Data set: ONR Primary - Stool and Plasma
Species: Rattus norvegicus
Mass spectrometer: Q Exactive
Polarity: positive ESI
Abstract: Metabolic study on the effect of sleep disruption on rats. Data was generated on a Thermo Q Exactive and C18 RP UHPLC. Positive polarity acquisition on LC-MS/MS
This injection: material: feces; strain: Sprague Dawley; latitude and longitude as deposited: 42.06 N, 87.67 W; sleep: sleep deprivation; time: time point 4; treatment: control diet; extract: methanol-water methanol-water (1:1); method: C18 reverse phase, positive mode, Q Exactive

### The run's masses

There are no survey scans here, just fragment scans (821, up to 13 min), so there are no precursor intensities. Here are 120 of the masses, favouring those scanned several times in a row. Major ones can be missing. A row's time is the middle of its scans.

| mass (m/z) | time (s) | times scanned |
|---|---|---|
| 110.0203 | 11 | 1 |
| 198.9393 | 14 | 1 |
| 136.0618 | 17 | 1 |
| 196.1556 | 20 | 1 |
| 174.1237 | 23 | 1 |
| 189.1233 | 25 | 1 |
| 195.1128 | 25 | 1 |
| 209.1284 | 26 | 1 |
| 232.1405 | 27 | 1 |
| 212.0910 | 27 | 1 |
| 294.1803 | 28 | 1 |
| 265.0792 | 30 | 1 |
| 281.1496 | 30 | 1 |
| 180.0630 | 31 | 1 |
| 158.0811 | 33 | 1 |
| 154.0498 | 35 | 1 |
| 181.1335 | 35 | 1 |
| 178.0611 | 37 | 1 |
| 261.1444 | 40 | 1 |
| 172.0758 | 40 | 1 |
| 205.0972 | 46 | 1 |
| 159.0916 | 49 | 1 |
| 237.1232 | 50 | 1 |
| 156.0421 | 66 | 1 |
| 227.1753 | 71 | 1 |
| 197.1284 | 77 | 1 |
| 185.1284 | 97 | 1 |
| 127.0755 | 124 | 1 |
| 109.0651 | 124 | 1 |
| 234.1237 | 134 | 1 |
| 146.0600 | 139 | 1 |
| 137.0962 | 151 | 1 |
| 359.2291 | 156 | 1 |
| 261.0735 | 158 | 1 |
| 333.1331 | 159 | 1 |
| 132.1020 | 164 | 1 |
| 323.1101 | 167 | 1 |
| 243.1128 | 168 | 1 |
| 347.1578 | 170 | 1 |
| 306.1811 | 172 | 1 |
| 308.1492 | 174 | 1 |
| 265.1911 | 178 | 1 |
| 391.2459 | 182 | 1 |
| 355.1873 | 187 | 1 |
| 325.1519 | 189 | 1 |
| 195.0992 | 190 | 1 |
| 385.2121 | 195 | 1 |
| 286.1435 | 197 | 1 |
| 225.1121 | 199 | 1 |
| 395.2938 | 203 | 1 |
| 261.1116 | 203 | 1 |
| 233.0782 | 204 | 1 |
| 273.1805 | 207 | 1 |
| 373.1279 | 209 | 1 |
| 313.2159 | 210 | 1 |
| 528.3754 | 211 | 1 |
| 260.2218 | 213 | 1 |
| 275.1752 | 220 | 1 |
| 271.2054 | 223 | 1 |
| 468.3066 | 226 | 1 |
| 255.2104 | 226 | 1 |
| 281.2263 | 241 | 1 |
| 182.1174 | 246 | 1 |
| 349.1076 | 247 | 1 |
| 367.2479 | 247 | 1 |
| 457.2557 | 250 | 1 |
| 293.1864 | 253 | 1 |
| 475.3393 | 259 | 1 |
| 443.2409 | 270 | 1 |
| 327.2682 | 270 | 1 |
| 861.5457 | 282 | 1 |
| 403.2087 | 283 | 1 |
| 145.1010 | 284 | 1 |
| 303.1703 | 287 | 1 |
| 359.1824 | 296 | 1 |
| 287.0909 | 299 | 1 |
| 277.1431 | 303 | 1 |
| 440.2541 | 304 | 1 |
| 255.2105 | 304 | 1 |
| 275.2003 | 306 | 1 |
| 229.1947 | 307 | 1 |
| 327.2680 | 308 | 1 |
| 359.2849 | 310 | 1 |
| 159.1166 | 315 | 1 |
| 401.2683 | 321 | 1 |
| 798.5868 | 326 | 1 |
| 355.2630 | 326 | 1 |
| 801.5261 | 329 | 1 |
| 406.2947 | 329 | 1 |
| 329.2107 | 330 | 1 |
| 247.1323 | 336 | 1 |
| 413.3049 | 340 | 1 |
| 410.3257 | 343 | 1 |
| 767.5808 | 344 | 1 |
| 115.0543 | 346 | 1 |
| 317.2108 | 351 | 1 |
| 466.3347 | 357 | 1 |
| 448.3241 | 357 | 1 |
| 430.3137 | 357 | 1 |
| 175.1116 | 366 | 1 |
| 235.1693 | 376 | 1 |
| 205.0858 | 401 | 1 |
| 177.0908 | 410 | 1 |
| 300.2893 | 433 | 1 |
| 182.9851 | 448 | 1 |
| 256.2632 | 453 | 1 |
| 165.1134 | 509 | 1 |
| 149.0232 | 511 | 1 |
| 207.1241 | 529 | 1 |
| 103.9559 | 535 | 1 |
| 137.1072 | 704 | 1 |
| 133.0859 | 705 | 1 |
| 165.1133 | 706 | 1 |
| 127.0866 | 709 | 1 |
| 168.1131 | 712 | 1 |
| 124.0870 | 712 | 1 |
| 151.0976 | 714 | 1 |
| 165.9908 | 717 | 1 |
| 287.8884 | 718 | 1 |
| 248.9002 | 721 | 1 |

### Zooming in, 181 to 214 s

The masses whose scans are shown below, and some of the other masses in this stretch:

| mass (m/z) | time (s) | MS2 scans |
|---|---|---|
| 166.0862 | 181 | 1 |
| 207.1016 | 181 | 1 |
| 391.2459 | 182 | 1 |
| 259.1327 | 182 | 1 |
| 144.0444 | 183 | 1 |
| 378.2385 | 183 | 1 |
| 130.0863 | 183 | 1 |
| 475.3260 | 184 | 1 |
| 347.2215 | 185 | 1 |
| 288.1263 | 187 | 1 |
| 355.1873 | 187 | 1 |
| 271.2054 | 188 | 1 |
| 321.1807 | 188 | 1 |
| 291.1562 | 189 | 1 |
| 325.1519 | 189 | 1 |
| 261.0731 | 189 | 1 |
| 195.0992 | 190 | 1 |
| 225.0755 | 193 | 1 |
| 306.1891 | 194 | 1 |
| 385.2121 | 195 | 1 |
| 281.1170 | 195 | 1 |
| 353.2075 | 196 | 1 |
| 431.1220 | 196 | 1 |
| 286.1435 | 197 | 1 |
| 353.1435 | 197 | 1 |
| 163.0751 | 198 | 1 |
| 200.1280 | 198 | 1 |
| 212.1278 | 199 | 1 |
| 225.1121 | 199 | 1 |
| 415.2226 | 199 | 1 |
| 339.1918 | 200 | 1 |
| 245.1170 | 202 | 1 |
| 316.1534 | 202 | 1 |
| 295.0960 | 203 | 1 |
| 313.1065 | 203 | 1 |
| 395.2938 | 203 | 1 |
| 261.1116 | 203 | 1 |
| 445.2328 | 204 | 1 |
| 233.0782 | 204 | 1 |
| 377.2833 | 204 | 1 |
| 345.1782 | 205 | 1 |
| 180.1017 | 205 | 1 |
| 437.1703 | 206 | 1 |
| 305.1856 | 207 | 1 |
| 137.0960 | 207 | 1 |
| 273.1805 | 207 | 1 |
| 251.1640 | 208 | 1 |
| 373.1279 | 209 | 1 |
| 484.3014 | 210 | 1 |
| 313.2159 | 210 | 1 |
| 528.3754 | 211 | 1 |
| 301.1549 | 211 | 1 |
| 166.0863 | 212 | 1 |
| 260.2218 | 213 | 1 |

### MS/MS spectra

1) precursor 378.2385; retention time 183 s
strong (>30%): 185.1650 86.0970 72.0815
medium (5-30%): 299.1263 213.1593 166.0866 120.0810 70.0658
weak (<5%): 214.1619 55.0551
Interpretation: Ion C20H32N3O4+, likely [M+H]+ of C20H31N3O4; structure open. Confidence 1.00.
Fragment ions: 70.0658: C4H8N+; 72.0815: C4H10N+; 86.0970: C5H12N+; 120.0810: C8H10N+; 166.0866: C9H12NO2+; 185.1650: C10H21N2O+ (loss of C10H11NO3); 213.1593: C11H21N2O2+ (loss of C9H11NO2)
Structure candidates for C20H31N3O4 [M+H]+, most likely first: Ile-Val-Phe, CCC(C)C(N)C(=O)NC(C(=O)NC(Cc1ccccc1)C(=O)O)C(C)C (44%); Leu-Val-Phe, CC(C)CC(N)C(=O)NC(C(=O)NC(Cc1ccccc1)C(=O)O)C(C)C (4%); Val-Ile-Phe, CCC(C)C(NC(=O)C(N)C(C)C)C(=O)NC(Cc1ccccc1)C(=O)O (3%); not listed (49%)

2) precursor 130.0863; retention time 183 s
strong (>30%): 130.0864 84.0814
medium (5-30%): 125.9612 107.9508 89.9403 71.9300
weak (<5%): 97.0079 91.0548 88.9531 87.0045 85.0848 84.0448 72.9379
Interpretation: Ion C6H12NO2+, likely [M+H]+ of C6H11NO2; structure open. Confidence 0.98.
Fragment ions: 84.0814: C5H10N+ (loss of CH2O2); 130.0864: C6H12NO2+ precursor
Structure candidates for C6H11NO2 [M+H]+, most likely first: Pipecolic acid, O=C(O)C1CCCCN1 (37%); N-Methyl-L-proline, CN1CCCC1C(=O)O (4%); not listed (59%)

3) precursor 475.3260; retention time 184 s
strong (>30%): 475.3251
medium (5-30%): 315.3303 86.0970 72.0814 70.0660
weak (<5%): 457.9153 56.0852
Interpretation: Tentatively O=C1CCCCC(=O)NCCCCCCNC(=O)CCCCC(=O)NCCCCCCN1 (C24H44N4O4, [M+Na]+). Another ion of the same compound would help confirm this. Confidence 0.53.
Fragment ions: 70.0660: C4H8N+; 72.0814: C4H10N+; 86.0970: C5H12N+; 475.3251: C24H44N4NaO4+ precursor

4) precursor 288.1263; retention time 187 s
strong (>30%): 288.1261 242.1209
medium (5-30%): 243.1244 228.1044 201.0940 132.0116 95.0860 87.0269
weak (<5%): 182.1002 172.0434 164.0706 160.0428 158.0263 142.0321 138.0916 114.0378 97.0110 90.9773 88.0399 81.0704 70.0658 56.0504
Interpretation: Composition C13H22NO4S+; not identified further. Confidence 0.91.
Fragment ions: 87.0269: C4H7S+; 88.0399: C3H6NO2+; 95.0860: C7H11+ (loss of C6H11NO4S); 132.0116: C4H6NO2S+ (loss of C9H16O2); 164.0706: C9H10NO2+; 172.0434: C7H10NO2S+ (loss of C6H12O2); 201.0940: C10H17O2S+ (loss of C3H5NO2); 242.1209: C12H20NO2S+ (loss of CH2O2); 288.1261: C13H22NO4S+ precursor

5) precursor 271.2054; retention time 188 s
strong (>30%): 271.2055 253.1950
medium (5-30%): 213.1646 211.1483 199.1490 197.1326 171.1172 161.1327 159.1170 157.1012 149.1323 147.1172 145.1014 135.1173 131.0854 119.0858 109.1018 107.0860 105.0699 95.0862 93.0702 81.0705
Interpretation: Composition C19H27O+; not identified further. Confidence 1.00.
Fragment ions: 81.0705: C6H9+ (loss of C13H18O); 93.0702: C7H9+ (loss of C12H18O); 95.0862: C7H11+ (loss of C12H16O); 105.0699: C8H9+ (loss of C11H18O); 107.0860: C8H11+ (loss of C11H16O); 109.1018: C8H13+ (loss of C11H14O); 119.0858: C9H11+ (loss of C10H16O); 131.0854: C10H11+ (loss of C9H16O); 135.1173: C10H15+ (loss of C9H12O); 145.1014: C11H13+ (loss of C8H14O); 147.1172: C11H15+ (loss of C8H12O); 149.1323: C11H17+ (loss of C8H10O); 157.1012: C12H13+ (loss of C7H14O); 159.1170: C12H15+ (loss of C7H12O); 161.1327: C12H17+ (loss of C7H10O); 171.1172: C13H15+ (loss of C6H12O); 197.1326: C15H17+ (loss of C4H10O); 199.1490: C15H19+ (loss of C4H8O); 211.1483: C16H19+ (loss of C3H8O); 213.1646: C16H21+ (loss of C3H6O); 253.1950: C19H25+ (loss of H2O); 271.2055: C19H27O+ precursor

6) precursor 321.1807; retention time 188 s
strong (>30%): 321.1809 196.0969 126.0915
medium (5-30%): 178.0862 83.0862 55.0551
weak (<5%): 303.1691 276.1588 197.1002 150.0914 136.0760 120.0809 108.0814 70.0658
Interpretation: Tentative composition C17H25N2O4+. Confidence 0.81.
Fragment ions: 55.0551: C4H7+; 83.0862: C6H11+; 126.0915: C7H12NO+ (loss of C10H13NO3); 178.0862: C10H12NO2+ (loss of C7H13NO2); 196.0969: C10H14NO3+ (loss of C7H11NO); 321.1809: C17H25N2O4+ precursor

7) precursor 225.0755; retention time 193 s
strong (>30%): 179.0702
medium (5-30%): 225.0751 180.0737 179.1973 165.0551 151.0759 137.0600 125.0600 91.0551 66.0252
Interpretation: Ion C11H13O5+, likely [M+H]+ of C11H12O5; structure open. Confidence 0.93.
Fragment ions: 91.0551: C7H7+ (loss of C4H6O5); 125.0600: C7H9O2+ (loss of C4H4O3); 137.0600: C8H9O2+ (loss of C3H4O3); 151.0759: C9H11O2+ (loss of C2H2O3); 165.0551: C9H9O3+ (loss of C2H4O2); 179.0702: C10H11O3+ (loss of CH2O2); 225.0751: C11H13O5+ precursor

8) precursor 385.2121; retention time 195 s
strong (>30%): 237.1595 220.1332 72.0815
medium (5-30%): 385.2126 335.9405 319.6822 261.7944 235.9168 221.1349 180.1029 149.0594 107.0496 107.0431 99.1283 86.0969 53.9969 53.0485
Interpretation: Composition C22H29N2O4+; not identified further. Confidence 0.98.
Fragment ions: 53.9969: C2NO+; 72.0815: C4H10N+; 86.0969: C5H12N+; 107.0496: C7H7O+; 149.0594: C9H9O2+; 180.1029: C10H14NO2+; 220.1332: C13H18NO2+ (loss of C9H11NO2); 237.1595: C13H21N2O2+ (loss of C9H8O2); 385.2126: C22H29N2O4+ precursor

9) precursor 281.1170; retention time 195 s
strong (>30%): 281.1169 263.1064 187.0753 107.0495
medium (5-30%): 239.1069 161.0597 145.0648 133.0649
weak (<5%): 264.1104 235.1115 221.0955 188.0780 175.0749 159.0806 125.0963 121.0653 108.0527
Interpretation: Composition C18H17O3+; not identified further. Confidence 1.00.
Fragment ions: 107.0495: C7H7O+ (loss of C11H10O2); 133.0649: C9H9O+ (loss of C9H8O2); 145.0648: C10H9O+ (loss of C8H8O2); 161.0597: C10H9O2+ (loss of C8H8O); 187.0753: C12H11O2+ (loss of C6H6O); 235.1115: C17H15O+ (loss of CH2O2); 239.1069: C16H15O2+ (loss of C2H2O); 263.1064: C18H15O2+ (loss of H2O); 281.1169: C18H17O3+ precursor

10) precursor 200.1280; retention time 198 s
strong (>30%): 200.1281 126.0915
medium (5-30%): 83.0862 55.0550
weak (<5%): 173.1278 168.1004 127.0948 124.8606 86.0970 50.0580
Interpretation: Ion C10H18NO3+, likely [M+H]+ of C10H17NO3; structure open. Confidence 0.96.
Fragment ions: 55.0550: C4H7+ (loss of C6H11NO3); 83.0862: C6H11+ (loss of C4H7NO3); 126.0915: C7H12NO+ (loss of C3H6O2); 200.1281: C10H18NO3+ precursor

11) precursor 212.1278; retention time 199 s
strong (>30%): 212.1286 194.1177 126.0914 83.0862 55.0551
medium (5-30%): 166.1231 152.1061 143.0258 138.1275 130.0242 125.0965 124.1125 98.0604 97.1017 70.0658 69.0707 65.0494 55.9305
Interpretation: Ion C11H18NO3+, likely [M+H]+ of C11H17NO3; structure open. Confidence 0.85.
Fragment ions: 55.0551: C4H7+ (loss of C7H11NO3); 69.0707: C5H9+ (loss of C6H9NO3); 70.0658: C4H8N+ (loss of C7H10O3); 83.0862: C6H11+ (loss of C5H7NO3); 97.1017: C7H13+ (loss of C4H5NO3); 98.0604: C5H8NO+ (loss of C6H10O2); 124.1125: C8H14N+ (loss of C3H4O3); 125.0965: C8H13O+ (loss of C3H5NO2); 126.0914: C7H12NO+ (loss of C4H6O2); 138.1275: C9H16N+ (loss of C2H2O3); 166.1231: C10H16NO+ (loss of CH2O2); 194.1177: C11H16NO2+ (loss of H2O); 212.1286: C11H18NO3+ precursor

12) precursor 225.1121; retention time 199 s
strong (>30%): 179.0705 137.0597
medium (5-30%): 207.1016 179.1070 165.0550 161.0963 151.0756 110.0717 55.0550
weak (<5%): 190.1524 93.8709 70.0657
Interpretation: Ion C12H17O4+, likely [M+H]+ of C12H16O4; structure open. Confidence 0.96.
Fragment ions: 55.0550: C4H7+ (loss of C8H10O4); 137.0597: C8H9O2+ (loss of C4H8O2); 151.0756: C9H11O2+ (loss of C3H6O2); 161.0963: C11H13O+ (loss of CH2O2 + H2O); 165.0550: C9H9O3+ (loss of C3H8O); 179.0705: C10H11O3+ (loss of C2H6O); 179.1070: C11H15O2+ (loss of CH2O2); 207.1016: C12H15O3+ (loss of H2O)

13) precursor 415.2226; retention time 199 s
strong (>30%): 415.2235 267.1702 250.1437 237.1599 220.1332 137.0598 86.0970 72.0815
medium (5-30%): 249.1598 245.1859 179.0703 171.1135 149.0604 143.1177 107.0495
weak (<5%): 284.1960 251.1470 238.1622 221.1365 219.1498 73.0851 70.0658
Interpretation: Ion C23H31N2O5+, likely [M+H]+ of C23H30N2O5; structure open. Confidence 0.99. Class: Phenols.
Fragment ions: 72.0815: C4H10N+; 86.0970: C5H12N+; 107.0495: C7H7O+; 137.0598: C8H9O2+; 143.1177: C7H15N2O+; 149.0604: C9H9O2+; 171.1135: C8H15N2O2+; 179.0703: C10H11O3+; 219.1498: C13H19N2O+ (loss of C10H12O4); 220.1332: C13H18NO2+ (loss of C10H13NO3); 237.1599: C13H21N2O2+ (loss of C10H10O3); 245.1859: C12H25N2O3+ (loss of C11H6O2); 249.1598: C14H21N2O2+ (loss of C9H10O3); 250.1437: C14H20NO3+ (loss of C9H11NO2); 267.1702: C14H23N2O3+ (loss of C9H8O2); 415.2235: C23H31N2O5+ precursor
Structure candidates for C23H30N2O5 [M+H]+, most likely first: COc1cc(CCC(=O)NCCCCNC(=O)CCc2ccc(O)cc2)ccc1O (in silico) (21%); not listed (79%)

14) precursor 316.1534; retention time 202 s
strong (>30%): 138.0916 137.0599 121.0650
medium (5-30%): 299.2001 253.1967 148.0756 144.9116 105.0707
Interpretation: Ion C18H22NO4+, likely [M+H]+ of C18H21NO4; structure open. Confidence 0.98.
Fragment ions: 105.0707: C8H9+; 121.0650: C8H9O+ (loss of C10H13NO3); 137.0599: C8H9O2+ (loss of C10H13NO2); 138.0916: C8H12NO+ (loss of C10H10O3); 148.0756: C9H10NO+ (loss of C9H12O3)
Structure candidates for C18H21NO4 [M+H]+, most likely first: n-dihydroferuloyltyramine, COc1cc(CCC(=O)NCCc2ccc(O)cc2)ccc1O (46%); not listed (54%)

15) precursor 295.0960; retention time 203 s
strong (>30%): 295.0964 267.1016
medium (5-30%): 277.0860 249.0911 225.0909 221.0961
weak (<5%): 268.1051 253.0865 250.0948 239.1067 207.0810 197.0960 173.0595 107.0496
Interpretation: Composition C18H15O4+; not identified further. Confidence 1.00.
Fragment ions: 107.0496: C7H7O+ (loss of C11H8O3); 207.0810: C15H11O+ (loss of C3H4O3); 221.0961: C16H13O+ (loss of C2H2O3); 225.0909: C15H13O2+ (loss of C3H2O2); 249.0911: C17H13O2+ (loss of CH2O2); 253.0865: C16H13O3+ (loss of C2H2O); 267.1016: C17H15O3+ (loss of CO); 277.0860: C18H13O3+ (loss of H2O); 295.0964: C18H15O4+ precursor

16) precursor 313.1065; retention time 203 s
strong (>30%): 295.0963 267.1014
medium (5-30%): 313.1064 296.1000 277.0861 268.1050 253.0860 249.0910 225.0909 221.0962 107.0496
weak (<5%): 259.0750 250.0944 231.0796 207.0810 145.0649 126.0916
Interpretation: Ion C18H17O5+, likely [M+H]+ of C18H16O5; structure open. Confidence 0.89.
Fragment ions: 107.0496: C7H7O+; 221.0962: C16H13O+ (loss of C2H4O4); 225.0909: C15H13O2+ (loss of C3H4O3); 249.0910: C17H13O2+ (loss of CH2O2 + H2O); 253.0860: C16H13O3+ (loss of C2H4O2); 267.1014: C17H15O3+ (loss of CH2O2); 277.0861: C18H13O3+ (loss of 2 H2O); 295.0963: C18H15O4+ (loss of H2O); 313.1064: C18H17O5+ precursor

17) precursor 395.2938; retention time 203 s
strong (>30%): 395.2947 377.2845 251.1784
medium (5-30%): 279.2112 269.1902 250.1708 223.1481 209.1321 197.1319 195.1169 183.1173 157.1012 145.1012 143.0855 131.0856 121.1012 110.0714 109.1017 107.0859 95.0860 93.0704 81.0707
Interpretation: Composition C27H39O2+; not identified further. Confidence 0.99.
Fragment ions: 81.0707: C6H9+; 93.0704: C7H9+; 95.0860: C7H11+; 107.0859: C8H11+; 109.1017: C8H13+; 121.1012: C9H13+; 131.0856: C10H11+; 143.0855: C11H11+; 145.1012: C11H13+; 157.1012: C12H13+; 183.1173: C14H15+; 195.1169: C15H15+; 197.1319: C15H17+ (loss of C12H22O2); 209.1321: C16H17+ (loss of C11H22O2); 223.1481: C17H19+ (loss of C10H20O2); 269.1902: C19H25O+ (loss of C8H14O); 279.2112: C21H27+ (loss of C6H12O2); 377.2845: C27H37O+ (loss of H2O); 395.2947: C27H39O2+ precursor

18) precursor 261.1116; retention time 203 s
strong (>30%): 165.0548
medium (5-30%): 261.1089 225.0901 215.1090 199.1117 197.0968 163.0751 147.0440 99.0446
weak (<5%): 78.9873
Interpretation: Composition C15H17O4+; not identified further. Confidence 1.00.
Fragment ions: 99.0446: C5H7O2+ (loss of C10H10O2); 147.0440: C9H7O2+ (loss of C6H10O2); 163.0751: C10H11O2+ (loss of C5H6O2); 165.0548: C9H9O3+ (loss of C6H8O); 197.0968: C14H13O+ (loss of CH2O2 + H2O); 199.1117: C14H15O+ (loss of CH2O3)

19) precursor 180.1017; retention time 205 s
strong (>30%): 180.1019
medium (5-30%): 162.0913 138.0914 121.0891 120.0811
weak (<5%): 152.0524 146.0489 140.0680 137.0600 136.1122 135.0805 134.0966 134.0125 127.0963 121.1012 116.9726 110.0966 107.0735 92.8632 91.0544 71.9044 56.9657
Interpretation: Composition C10H14NO2+; not identified further. Confidence 0.99.
Fragment ions: 91.0544: C7H7+ (loss of C3H7NO2); 110.0966: C7H12N+ (loss of C3H2O2); 120.0811: C8H10N+ (loss of C2H4O2); 121.0891: C8H11N+•; 121.1012: C9H13+ (loss of CHNO2); 134.0966: C9H12N+ (loss of CH2O2); 135.0805: C9H11O+ (loss of CH3NO); 136.1122: C9H14N+ (loss of CO2); 137.0600: C8H9O2+ (loss of C2H5N); 138.0914: C8H12NO+ (loss of C2H2O); 162.0913: C10H12NO+ (loss of H2O); 180.1019: C10H14NO2+ precursor

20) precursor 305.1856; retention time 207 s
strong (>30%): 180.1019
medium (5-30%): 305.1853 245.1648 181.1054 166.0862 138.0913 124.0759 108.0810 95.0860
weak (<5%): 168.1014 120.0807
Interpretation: Composition C17H25N2O3+; not identified further. Confidence 0.98.
Fragment ions: 95.0860: C7H11+; 108.0810: C7H10N+ (loss of C10H15NO3); 124.0759: C7H10NO+ (loss of C10H15NO2); 138.0913: C8H12NO+ (loss of C9H13NO2); 166.0862: C9H12NO2+ (loss of C8H13NO); 168.1014: C9H14NO2+ (loss of C8H11NO); 180.1019: C10H14NO2+ (loss of C7H11NO); 245.1648: C15H21N2O+ (loss of C2H4O2); 305.1853: C17H25N2O3+ precursor

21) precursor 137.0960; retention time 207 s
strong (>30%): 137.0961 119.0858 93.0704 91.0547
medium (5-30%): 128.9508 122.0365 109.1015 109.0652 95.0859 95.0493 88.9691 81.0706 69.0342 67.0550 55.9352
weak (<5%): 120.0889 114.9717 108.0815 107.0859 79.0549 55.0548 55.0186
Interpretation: Composition C9H13O+; not identified further. Confidence 1.00.
Fragment ions: 55.0186: C3H3O+ (loss of C6H10); 55.0548: C4H7+ (loss of C5H6O); 67.0550: C5H7+ (loss of C4H6O); 69.0342: C4H5O+ (loss of C5H8); 79.0549: C6H7+ (loss of C3H6O); 81.0706: C6H9+ (loss of C3H4O); 91.0547: C7H7+ (loss of C2H6O); 93.0704: C7H9+ (loss of C2H4O); 95.0493: C6H7O+ (loss of C3H6); 95.0859: C7H11+ (loss of C2H2O); 109.0652: C7H9O+ (loss of C2H4); 109.1015: C8H13+ (loss of CO); 119.0858: C9H11+ (loss of H2O); 137.0961: C9H13O+ precursor

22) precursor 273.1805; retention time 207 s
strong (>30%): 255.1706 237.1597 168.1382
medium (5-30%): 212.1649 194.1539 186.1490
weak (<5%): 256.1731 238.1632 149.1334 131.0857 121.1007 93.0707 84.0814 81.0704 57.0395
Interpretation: Ion C13H25N2O4+, likely [M+H]+ of C13H24N2O4; structure open. A better scan would help confirm this. Confidence 0.81.
Fragment ions: 168.1382: C10H18NO+ (loss of C3H7NO3); 186.1490: C10H20NO2+ (loss of C3H5NO2); 194.1539: C12H20NO+ (loss of CH5NO3); 212.1649: C12H22NO2+ (loss of CH3NO2); 237.1597: C13H21N2O2+ (loss of 2 H2O); 255.1706: C13H23N2O3+ (loss of H2O)

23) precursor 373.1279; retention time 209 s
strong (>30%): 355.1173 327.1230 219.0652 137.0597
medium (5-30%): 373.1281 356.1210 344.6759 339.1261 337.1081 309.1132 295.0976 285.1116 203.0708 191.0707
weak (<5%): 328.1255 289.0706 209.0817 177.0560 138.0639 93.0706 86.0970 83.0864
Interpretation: Ion C20H21O7+, likely [M+H]+ of C20H20O7; structure open. Confidence 0.86.
Fragment ions: 137.0597: C8H9O2+; 191.0707: C11H11O3+ (loss of C9H10O4); 203.0708: C12H11O3+ (loss of C8H10O4); 209.0817: C11H13O4+ (loss of C9H8O3); 219.0652: C12H11O4+ (loss of C8H10O3); 285.1116: C17H17O4+ (loss of C3H4O3); 289.0706: C15H13O6+ (loss of C5H8O); 295.0976: C18H15O4+ (loss of C2H6O3); 309.1132: C19H17O4+ (loss of CH2O2 + H2O); 327.1230: C19H19O5+ (loss of CH2O2); 337.1081: C20H17O5+ (loss of 2 H2O); 355.1173: C20H19O6+ (loss of H2O); 373.1281: C20H21O7+ precursor

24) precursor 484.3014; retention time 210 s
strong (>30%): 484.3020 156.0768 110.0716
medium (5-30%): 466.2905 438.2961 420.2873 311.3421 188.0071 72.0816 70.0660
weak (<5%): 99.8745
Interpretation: Ion C24H42N3O7+, likely [M+H]+ of C24H41N3O7; structure open. A better scan would help confirm this. Confidence 0.77.
Fragment ions: 70.0660: C4H8N+; 72.0816: C4H10N+; 110.0716: C5H8N3+; 156.0768: C6H10N3O2+; 188.0071: C5H4N2O6+•; 420.2873: C23H38N3O4+ (loss of CH2O2 + H2O); 438.2961: C23H40N3O5+ (loss of CH2O2); 466.2905: C24H40N3O6+ (loss of H2O); 484.3020: C24H42N3O7+ precursor

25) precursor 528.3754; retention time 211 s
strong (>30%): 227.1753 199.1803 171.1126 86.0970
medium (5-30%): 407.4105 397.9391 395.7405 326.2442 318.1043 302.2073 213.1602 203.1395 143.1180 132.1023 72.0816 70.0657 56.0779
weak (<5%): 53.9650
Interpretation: Ion C26H50N5O6+, likely [M+H]+ of C26H49N5O6; structure open. Confidence 0.99.
Fragment ions: 70.0657: C4H8N+; 72.0816: C4H10N+; 86.0970: C5H12N+; 132.1023: C6H14NO2+; 143.1180: C7H15N2O+; 171.1126: C8H15N2O2+; 199.1803: C11H23N2O+; 203.1395: C9H19N2O3+; 213.1602: C11H21N2O2+; 227.1753: C12H23N2O2+; 302.2073: C14H28N3O4+; 326.2442: C17H32N3O3+

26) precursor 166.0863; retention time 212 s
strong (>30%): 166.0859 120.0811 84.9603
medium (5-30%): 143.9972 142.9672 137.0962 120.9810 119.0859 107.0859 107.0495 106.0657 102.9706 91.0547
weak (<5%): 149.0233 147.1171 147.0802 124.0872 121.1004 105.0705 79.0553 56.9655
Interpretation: Composition C9H12NO2+; not identified further. Some main peaks are unassigned, so the spectrum may be mixed.

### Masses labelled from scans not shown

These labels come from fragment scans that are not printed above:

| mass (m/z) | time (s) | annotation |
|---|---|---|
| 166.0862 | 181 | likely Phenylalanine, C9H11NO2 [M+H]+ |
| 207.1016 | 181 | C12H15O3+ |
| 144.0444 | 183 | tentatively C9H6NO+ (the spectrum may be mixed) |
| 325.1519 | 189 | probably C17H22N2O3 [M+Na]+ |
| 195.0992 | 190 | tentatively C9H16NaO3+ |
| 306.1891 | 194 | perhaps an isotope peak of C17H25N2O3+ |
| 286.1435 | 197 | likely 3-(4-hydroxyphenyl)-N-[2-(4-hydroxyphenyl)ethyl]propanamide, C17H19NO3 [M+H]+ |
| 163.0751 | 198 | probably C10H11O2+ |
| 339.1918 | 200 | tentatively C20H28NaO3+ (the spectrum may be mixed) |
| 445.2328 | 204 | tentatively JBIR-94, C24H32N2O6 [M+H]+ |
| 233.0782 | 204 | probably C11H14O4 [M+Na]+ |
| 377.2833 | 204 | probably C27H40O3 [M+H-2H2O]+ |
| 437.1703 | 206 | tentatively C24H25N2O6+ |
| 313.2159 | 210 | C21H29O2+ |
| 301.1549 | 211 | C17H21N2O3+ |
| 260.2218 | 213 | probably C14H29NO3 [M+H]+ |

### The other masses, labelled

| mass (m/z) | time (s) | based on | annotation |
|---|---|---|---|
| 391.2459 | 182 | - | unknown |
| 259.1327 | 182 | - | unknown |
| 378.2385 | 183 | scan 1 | probably C20H31N3O4 [M+H]+ |
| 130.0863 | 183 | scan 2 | probably C6H11NO2 [M+H]+ |
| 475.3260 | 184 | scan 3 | tentatively O=C1CCCCC(=O)NCCCCCCNC(=O)CCCCC(=O)NCCCCCCN1, C24H44N4O4 [M+Na]+, usually a lab contaminant |
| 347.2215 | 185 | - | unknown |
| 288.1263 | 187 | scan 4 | C13H22NO4S+ |
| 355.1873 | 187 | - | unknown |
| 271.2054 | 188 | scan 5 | C19H27O+ |
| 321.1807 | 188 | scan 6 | tentatively C17H25N2O4+ |
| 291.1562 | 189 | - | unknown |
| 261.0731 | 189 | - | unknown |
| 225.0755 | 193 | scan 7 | probably C11H12O5 [M+H]+ |
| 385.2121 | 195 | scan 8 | C22H29N2O4+ |
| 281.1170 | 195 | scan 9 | C18H17O3+ |
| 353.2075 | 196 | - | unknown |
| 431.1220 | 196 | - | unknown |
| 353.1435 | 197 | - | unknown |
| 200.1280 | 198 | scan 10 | probably C10H17NO3 [M+H]+ |
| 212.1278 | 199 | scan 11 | probably C11H17NO3 [M+H]+ |
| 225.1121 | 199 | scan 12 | probably C12H16O4 [M+H]+ |
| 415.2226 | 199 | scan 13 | probably C23H30N2O5 [M+H]+ |
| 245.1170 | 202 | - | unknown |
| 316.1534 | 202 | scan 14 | probably C18H21NO4 [M+H]+ |
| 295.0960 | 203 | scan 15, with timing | probably [M+H-H2O]+ of the molecule that gives 313.1065 (C18H16O5) |
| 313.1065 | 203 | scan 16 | probably C18H16O5 [M+H]+ |
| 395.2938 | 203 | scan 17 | C27H39O2+ |
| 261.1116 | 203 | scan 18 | C15H17O4+ |
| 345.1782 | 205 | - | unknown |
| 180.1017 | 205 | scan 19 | C10H14NO2+ |
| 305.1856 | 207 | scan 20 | C17H25N2O3+ |
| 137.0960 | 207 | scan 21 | C9H13O+ |
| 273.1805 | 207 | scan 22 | probably C13H24N2O4 [M+H]+ |
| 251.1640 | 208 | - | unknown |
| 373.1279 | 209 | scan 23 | probably C20H20O7 [M+H]+ |
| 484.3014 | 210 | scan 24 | probably C24H41N3O7 [M+H]+ |
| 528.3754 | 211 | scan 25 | probably C26H49N5O6 [M+H]+ |
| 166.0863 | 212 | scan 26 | probably C9H12NO2+ (the spectrum may be mixed) |

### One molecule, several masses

- At 203 s, 2 masses probably come from one molecule, C18H16O5: 313.1065 [M+H]+ and 295.0960 [M+H-H2O]+.